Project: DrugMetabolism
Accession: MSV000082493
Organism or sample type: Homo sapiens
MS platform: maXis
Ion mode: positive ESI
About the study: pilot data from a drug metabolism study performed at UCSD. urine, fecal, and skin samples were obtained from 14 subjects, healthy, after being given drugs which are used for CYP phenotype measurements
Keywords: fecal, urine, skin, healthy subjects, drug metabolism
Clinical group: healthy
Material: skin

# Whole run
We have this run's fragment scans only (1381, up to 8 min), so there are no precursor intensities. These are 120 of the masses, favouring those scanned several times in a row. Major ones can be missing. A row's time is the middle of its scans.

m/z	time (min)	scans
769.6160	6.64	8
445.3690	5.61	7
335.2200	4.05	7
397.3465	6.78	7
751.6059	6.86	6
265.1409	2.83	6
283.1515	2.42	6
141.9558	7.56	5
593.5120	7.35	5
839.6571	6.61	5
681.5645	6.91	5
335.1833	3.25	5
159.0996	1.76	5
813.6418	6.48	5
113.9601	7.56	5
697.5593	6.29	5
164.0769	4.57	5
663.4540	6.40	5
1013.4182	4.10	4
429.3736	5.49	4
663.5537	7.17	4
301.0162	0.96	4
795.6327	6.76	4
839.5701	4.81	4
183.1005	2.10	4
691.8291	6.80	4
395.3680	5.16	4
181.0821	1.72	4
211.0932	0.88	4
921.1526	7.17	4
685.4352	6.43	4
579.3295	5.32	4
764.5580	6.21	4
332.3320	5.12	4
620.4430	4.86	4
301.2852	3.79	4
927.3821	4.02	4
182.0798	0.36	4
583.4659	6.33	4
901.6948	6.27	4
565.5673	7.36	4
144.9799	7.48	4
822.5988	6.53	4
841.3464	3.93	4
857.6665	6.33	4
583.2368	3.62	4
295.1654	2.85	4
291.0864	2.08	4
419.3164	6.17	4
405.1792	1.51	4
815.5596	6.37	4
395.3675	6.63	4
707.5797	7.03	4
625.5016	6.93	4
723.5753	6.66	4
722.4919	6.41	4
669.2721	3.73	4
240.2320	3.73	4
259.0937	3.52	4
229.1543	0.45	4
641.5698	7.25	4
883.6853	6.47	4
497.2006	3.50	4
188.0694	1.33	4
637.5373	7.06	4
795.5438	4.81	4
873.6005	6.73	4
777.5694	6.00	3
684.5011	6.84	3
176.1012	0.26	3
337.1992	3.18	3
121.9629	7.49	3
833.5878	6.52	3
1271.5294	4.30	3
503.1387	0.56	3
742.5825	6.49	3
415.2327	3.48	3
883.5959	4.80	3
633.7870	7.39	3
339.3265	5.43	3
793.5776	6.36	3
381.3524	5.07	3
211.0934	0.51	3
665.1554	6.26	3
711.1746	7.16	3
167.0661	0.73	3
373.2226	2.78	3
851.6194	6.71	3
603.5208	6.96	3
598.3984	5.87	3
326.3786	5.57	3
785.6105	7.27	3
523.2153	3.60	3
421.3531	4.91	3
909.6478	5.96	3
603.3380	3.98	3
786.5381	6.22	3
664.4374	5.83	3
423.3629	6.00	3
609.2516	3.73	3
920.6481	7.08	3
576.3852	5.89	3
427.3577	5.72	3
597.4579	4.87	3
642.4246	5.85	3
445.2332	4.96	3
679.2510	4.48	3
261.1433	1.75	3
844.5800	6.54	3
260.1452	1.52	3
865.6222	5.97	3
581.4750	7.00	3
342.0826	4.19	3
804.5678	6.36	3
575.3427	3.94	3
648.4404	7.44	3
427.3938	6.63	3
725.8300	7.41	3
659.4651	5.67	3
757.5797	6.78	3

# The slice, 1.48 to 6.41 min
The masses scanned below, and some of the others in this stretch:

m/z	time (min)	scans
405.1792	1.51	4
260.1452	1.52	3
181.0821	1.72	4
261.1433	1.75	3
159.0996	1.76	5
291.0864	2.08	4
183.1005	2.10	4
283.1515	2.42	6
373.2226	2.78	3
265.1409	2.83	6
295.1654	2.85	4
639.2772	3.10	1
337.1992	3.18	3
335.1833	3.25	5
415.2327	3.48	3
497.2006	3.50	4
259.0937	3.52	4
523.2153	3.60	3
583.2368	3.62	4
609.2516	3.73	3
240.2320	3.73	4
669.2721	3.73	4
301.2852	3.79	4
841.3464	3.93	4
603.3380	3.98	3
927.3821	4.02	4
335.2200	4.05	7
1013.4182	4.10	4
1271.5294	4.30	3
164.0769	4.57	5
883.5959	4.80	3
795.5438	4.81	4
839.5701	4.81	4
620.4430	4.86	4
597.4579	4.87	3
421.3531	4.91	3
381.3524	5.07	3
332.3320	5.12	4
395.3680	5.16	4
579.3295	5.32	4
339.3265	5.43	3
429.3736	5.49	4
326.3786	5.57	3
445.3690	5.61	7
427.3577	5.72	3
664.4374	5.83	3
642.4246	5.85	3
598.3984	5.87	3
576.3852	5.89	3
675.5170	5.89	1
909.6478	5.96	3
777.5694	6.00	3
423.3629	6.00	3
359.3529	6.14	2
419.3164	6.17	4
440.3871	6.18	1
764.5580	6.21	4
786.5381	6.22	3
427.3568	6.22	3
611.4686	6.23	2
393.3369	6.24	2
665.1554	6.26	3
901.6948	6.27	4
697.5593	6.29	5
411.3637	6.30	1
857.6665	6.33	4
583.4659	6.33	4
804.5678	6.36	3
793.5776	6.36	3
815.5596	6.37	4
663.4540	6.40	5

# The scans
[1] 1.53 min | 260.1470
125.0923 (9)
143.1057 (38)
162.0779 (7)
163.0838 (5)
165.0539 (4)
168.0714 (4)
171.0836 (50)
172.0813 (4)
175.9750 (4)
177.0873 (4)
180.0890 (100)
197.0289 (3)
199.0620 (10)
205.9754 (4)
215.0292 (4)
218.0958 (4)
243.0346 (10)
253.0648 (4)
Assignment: Best ion formula, uncertain: C12H22NO5+. The call may need more than this one scan. Some main peaks are unassigned, so the spectrum may be mixed.

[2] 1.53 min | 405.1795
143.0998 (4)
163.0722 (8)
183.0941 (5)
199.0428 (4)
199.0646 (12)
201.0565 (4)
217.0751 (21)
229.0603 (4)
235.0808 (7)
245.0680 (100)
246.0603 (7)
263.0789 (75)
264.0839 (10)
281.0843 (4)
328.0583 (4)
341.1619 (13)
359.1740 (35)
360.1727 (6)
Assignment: Best ion formula, uncertain: C24H25N2O4+. This scan alone may not settle the call.
Assigned peaks:
  163.0722 C5H11N2O4+
  217.0751 C15H9N2+ (C9H16O4 lost)
  229.0603 C12H9N2O3+ (C12H16O lost)
  245.0680 C16H9N2O+ (C8H16O3 lost)
  263.0789 C16H11N2O2+ (C8H14O2 lost)
  341.1619 C23H21N2O+ (CH2O2 + H2O lost)
  359.1740 C23H23N2O2+ (CH2O2 lost)

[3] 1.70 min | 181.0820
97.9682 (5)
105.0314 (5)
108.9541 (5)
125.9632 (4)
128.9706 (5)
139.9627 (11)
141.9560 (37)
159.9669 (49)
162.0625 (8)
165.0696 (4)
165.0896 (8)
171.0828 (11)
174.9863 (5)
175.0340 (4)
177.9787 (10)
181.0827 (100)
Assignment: Reads as inorganic or metal-containing ion. This scan alone may not settle the call.

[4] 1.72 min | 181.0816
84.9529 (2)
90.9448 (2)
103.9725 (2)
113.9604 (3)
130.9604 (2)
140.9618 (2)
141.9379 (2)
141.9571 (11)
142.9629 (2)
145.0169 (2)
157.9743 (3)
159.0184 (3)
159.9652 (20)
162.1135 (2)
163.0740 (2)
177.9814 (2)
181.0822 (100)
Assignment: Reads as inorganic or metal-containing ion. This scan alone may not settle the call.

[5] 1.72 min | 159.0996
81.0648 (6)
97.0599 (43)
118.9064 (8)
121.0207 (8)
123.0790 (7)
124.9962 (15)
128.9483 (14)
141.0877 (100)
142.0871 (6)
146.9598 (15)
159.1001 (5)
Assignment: Best ion formula, uncertain: C8H15O3+. This scan alone may not settle the call.

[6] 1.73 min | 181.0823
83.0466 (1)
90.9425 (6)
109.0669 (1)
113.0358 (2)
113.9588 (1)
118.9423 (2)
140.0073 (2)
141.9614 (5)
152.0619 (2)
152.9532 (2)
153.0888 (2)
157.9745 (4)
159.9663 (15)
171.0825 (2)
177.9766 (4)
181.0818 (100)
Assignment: Reads as inorganic or metal-containing ion. This scan alone may not settle the call.

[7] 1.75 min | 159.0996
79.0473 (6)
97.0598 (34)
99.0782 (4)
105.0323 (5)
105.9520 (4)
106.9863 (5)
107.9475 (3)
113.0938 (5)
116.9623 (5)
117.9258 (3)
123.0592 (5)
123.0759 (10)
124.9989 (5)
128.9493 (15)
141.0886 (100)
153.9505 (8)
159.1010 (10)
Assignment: Best ion formula, uncertain: C8H15O3+. This scan alone may not settle the call.

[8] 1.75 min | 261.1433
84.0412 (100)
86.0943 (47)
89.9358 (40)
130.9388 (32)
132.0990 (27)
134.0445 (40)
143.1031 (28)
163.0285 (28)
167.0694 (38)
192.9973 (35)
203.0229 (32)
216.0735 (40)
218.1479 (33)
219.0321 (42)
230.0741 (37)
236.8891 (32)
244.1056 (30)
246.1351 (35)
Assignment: Best ion formula, uncertain: C11H21N2O5+. This scan alone may not settle the call.

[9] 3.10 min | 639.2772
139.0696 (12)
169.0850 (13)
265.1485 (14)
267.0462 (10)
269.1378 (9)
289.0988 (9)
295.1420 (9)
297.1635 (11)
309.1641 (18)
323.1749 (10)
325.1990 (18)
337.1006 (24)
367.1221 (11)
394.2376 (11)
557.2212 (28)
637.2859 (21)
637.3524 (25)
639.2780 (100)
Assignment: Best ion formula, uncertain: C33H44NaO11+. This ion alone may not settle the call.
Assigned peaks:
  169.0850 C9H13O3+
  269.1378 C14H21O5+
  639.2780 precursor

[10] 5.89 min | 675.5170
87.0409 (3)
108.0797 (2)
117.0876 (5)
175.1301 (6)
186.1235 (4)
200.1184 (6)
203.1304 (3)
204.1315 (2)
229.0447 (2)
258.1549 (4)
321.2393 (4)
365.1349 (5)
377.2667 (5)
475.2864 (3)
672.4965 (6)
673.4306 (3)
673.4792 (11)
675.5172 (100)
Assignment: Composition C39H72NaO7+; not identified further. This ion alone may not settle the call.

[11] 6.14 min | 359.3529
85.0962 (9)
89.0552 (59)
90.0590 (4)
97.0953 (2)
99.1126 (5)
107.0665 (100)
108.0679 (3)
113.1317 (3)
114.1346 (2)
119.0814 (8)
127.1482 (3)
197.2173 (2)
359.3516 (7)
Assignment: Composition C22H47O3+; not identified further. This scan alone may not settle the call. Some main peaks are unassigned, so the spectrum may be mixed.

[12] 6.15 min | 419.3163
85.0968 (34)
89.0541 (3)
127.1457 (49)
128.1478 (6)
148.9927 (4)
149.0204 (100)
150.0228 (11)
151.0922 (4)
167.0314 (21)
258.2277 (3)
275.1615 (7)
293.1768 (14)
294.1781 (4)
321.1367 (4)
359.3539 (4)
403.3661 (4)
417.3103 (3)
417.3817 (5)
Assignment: Composition C26H43O4+; not identified further. This scan alone may not settle the call. Some main peaks are unassigned, so the spectrum may be mixed.

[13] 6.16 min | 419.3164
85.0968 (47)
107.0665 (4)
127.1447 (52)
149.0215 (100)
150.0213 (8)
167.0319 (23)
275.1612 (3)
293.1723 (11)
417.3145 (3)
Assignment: Likely formula C26H42O4 ([M+H]+, ion C26H43O4+). This scan alone may not settle the call.
Assigned peaks:
  149.0215 C8H5O3+
  167.0319 C8H7O4+
  293.1723 C17H25O4+ (C9H18 lost)

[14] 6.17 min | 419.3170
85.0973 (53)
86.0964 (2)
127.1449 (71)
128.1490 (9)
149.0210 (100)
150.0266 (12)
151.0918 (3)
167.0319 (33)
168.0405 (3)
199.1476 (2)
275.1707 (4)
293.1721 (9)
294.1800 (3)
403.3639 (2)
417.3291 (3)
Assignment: Composition C26H43O4+; not identified further. This scan alone may not settle the call. Some main peaks are unassigned, so the spectrum may be mixed.

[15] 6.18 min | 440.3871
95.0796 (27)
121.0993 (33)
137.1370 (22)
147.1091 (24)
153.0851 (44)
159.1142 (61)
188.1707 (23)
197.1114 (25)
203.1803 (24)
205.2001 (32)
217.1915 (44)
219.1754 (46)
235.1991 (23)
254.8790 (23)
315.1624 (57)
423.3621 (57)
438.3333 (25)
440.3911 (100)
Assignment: Best ion formula, uncertain: C30H50NO+. This ion alone may not settle the call. Some main peaks are unassigned, so the spectrum may be mixed.

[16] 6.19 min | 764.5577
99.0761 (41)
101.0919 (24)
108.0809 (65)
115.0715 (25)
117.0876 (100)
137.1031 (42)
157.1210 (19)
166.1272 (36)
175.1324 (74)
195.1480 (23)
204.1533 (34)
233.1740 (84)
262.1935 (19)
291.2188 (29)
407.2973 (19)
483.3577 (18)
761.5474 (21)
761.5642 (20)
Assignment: Best ion formula, uncertain: C42H79NNaO9+. This ion alone may not settle the call.

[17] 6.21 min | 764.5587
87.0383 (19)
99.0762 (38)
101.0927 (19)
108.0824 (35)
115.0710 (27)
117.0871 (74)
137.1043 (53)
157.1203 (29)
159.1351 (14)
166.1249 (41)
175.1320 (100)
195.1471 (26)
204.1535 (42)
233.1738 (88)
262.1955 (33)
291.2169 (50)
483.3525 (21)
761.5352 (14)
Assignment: Best ion formula, uncertain: C42H79NNaO9+. This ion alone may not settle the call. Some main peaks are unassigned, so the spectrum may be mixed.

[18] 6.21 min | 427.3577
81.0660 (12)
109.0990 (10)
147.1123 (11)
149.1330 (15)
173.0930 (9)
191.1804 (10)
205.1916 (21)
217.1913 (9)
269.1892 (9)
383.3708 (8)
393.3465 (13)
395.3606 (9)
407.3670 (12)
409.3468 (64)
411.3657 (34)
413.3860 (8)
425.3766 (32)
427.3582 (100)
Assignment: Best ion formula, uncertain: C29H47O2+.

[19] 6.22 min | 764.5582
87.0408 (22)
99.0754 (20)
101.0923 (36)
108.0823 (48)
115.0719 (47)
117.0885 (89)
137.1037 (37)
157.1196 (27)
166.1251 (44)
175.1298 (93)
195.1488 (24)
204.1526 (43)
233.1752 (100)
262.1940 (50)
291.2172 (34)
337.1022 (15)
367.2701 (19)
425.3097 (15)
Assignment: Best ion formula, uncertain: C42H79NNaO9+. This ion alone may not settle the call.

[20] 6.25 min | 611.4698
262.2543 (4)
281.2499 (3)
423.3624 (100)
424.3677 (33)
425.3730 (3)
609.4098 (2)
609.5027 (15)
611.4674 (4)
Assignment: Likely formula C39H62O5 ([M+H]+, ion C39H63O5+). Class: Prenol lipids.
Assigned peaks:
  423.3624 C30H47O+ (C9H16O4 lost)
  611.4674 precursor

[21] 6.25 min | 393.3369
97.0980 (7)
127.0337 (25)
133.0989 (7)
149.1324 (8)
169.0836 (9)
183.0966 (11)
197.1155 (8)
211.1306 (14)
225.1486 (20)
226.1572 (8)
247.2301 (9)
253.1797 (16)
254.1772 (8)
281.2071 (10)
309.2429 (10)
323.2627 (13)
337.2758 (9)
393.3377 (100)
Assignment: Losses from the precursor: C4H8 to 337.2758. By mass alone: 149.1324 C11H17+. No confident formula. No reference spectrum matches.

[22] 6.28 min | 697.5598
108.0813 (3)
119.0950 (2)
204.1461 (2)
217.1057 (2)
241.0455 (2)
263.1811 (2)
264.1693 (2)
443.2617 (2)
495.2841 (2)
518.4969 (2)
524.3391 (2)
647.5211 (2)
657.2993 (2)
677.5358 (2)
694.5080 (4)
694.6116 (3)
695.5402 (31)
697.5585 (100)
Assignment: Best ion formula, uncertain: C41H77O8+.

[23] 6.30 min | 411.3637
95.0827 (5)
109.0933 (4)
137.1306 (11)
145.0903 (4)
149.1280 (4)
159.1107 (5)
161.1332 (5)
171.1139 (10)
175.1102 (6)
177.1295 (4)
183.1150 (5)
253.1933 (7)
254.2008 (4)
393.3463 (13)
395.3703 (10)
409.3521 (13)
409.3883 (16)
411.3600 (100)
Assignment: Best ion formula, uncertain: C29H47O+. This scan alone may not settle the call.

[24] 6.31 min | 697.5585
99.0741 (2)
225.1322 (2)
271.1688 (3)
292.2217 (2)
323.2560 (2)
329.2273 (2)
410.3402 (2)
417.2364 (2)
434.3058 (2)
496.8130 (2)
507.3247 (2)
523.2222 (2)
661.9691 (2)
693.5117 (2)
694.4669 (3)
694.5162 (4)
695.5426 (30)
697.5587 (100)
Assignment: Ranked ion formulas (unconfirmed): C41H77O8+, score 0.20. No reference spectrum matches.

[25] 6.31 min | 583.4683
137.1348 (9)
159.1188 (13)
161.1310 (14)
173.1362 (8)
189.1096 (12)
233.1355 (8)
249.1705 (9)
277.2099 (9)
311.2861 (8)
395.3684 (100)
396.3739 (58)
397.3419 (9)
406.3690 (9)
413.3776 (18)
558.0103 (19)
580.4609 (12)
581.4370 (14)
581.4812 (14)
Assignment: Best ion formula, uncertain: C38H63O4+. This scan alone may not settle the call.
Assigned peaks:
  161.1310 C12H17+
  189.1096 C9H17O4+
  395.3684 C29H47+ (C9H16O4 lost)
  397.3419 C28H45O+ (C10H18O3 lost)
  413.3776 C29H49O+ (C9H14O3 lost)

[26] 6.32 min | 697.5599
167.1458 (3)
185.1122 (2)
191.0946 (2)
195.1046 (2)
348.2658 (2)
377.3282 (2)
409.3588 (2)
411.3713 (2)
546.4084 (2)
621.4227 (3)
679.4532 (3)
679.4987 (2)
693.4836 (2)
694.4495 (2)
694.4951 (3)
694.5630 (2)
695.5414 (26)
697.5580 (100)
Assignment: Best ion formula, uncertain: C41H77O8+.

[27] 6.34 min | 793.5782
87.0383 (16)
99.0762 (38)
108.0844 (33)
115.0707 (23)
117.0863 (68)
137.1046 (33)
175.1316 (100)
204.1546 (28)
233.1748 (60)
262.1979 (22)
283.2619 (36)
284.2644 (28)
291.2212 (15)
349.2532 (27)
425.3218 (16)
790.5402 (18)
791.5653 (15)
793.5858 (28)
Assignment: Best ion formula, uncertain: C44H83NaO8P+. This ion alone may not settle the call.

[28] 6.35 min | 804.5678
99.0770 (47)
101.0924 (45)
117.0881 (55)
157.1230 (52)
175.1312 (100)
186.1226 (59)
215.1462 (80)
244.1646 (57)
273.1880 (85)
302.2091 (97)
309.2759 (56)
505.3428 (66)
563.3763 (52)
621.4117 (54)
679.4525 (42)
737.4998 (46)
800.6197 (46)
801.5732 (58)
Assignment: Best ion formula, uncertain: C45H79N3O7P+. This ion alone may not settle the call.
Assigned peaks:
  157.1230 C9H17O2+
  175.1312 C9H19O3+
  186.1226 C8H16N3O2+
  244.1646 C11H22N3O3+
  309.2759 C20H37O2+
  563.3763 C28H56N2O7P+
  737.4998 C44H70N2O5P+

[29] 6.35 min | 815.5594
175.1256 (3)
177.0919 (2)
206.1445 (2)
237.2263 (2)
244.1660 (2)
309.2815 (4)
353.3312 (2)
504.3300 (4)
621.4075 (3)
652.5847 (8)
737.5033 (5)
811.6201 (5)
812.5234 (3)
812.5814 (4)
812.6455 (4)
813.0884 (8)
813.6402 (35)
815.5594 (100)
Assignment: Best ion formula, uncertain: C46H81NaO8P+. This ion alone may not settle the call.

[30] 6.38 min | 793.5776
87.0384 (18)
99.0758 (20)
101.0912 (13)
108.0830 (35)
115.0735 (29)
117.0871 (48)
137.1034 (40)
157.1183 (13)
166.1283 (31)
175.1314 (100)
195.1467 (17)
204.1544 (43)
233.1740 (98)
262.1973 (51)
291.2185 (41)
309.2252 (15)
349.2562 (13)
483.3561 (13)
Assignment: Best ion formula, uncertain: C46H82O8P+. This ion alone may not settle the call.

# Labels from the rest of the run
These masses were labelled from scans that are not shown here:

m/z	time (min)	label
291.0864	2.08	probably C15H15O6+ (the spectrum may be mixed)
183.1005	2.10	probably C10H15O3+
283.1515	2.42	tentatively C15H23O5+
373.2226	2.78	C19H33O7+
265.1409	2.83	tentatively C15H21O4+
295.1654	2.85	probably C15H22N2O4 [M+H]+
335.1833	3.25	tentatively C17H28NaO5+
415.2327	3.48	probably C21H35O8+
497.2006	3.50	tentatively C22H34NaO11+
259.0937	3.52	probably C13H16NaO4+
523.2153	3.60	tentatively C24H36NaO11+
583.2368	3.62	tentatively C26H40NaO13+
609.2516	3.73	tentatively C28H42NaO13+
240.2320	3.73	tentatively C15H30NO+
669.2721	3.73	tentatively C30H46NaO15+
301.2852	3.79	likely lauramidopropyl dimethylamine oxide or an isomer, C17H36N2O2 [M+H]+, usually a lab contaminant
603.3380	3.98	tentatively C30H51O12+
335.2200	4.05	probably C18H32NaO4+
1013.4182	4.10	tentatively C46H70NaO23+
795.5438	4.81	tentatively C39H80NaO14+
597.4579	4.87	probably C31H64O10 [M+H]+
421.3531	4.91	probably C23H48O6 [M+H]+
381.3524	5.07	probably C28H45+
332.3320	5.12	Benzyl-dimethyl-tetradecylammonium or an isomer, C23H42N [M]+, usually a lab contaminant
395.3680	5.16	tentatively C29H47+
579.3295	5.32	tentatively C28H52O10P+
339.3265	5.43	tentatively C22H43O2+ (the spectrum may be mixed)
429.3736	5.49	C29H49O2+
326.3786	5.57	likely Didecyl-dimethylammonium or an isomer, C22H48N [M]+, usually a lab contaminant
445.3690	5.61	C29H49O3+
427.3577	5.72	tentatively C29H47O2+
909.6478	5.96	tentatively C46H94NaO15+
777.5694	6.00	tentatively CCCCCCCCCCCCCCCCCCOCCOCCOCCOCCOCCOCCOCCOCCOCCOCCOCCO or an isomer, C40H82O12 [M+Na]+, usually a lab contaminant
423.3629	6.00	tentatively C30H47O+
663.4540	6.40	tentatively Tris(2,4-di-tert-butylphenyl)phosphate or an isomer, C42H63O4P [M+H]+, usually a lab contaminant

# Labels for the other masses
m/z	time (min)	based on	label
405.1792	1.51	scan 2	tentatively C24H25N2O4+
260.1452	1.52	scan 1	tentatively C12H22NO5+ (the spectrum may be mixed)
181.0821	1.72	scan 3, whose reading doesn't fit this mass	unknown
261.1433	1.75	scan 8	tentatively C11H21N2O5+
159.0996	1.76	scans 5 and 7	tentatively C8H15O3+
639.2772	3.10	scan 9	tentatively C33H44NaO11+
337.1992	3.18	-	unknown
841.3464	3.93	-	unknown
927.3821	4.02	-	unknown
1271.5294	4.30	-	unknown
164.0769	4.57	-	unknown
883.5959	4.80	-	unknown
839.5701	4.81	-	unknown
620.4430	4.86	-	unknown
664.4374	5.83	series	likely a PEG-type polymer or detergent, one of a series with steps of C2H4O
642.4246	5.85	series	likely a PEG-type polymer or detergent, one of a series with steps of C2H4O
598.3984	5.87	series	likely a PEG-type polymer or detergent, one of a series with steps of C2H4O
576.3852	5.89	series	likely a PEG-type polymer or detergent, one of a series with steps of C2H4O
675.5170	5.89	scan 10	probably C39H72NaO7+
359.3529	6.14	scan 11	probably C22H47O3+ (the spectrum may be mixed), in a PEG-type series, so probably a contaminant
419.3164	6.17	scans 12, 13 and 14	probably C26H42O4 [M+H]+
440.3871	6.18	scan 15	tentatively C30H50NO+ (the spectrum may be mixed)
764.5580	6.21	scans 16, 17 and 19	tentatively C42H79NNaO9+
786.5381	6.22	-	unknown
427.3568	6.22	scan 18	tentatively C29H47O2+
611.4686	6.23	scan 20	probably C39H62O5 [M+H]+
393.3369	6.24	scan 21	unknown
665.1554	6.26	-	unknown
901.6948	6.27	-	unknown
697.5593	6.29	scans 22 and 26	tentatively C41H77O8+
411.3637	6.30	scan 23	tentatively C29H47O+
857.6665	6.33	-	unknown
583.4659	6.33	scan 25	tentatively C38H63O4+
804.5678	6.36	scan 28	tentatively C45H79N3O7P+
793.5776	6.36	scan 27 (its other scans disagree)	tentatively C44H83NaO8P+
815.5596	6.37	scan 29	tentatively C46H81NaO8P+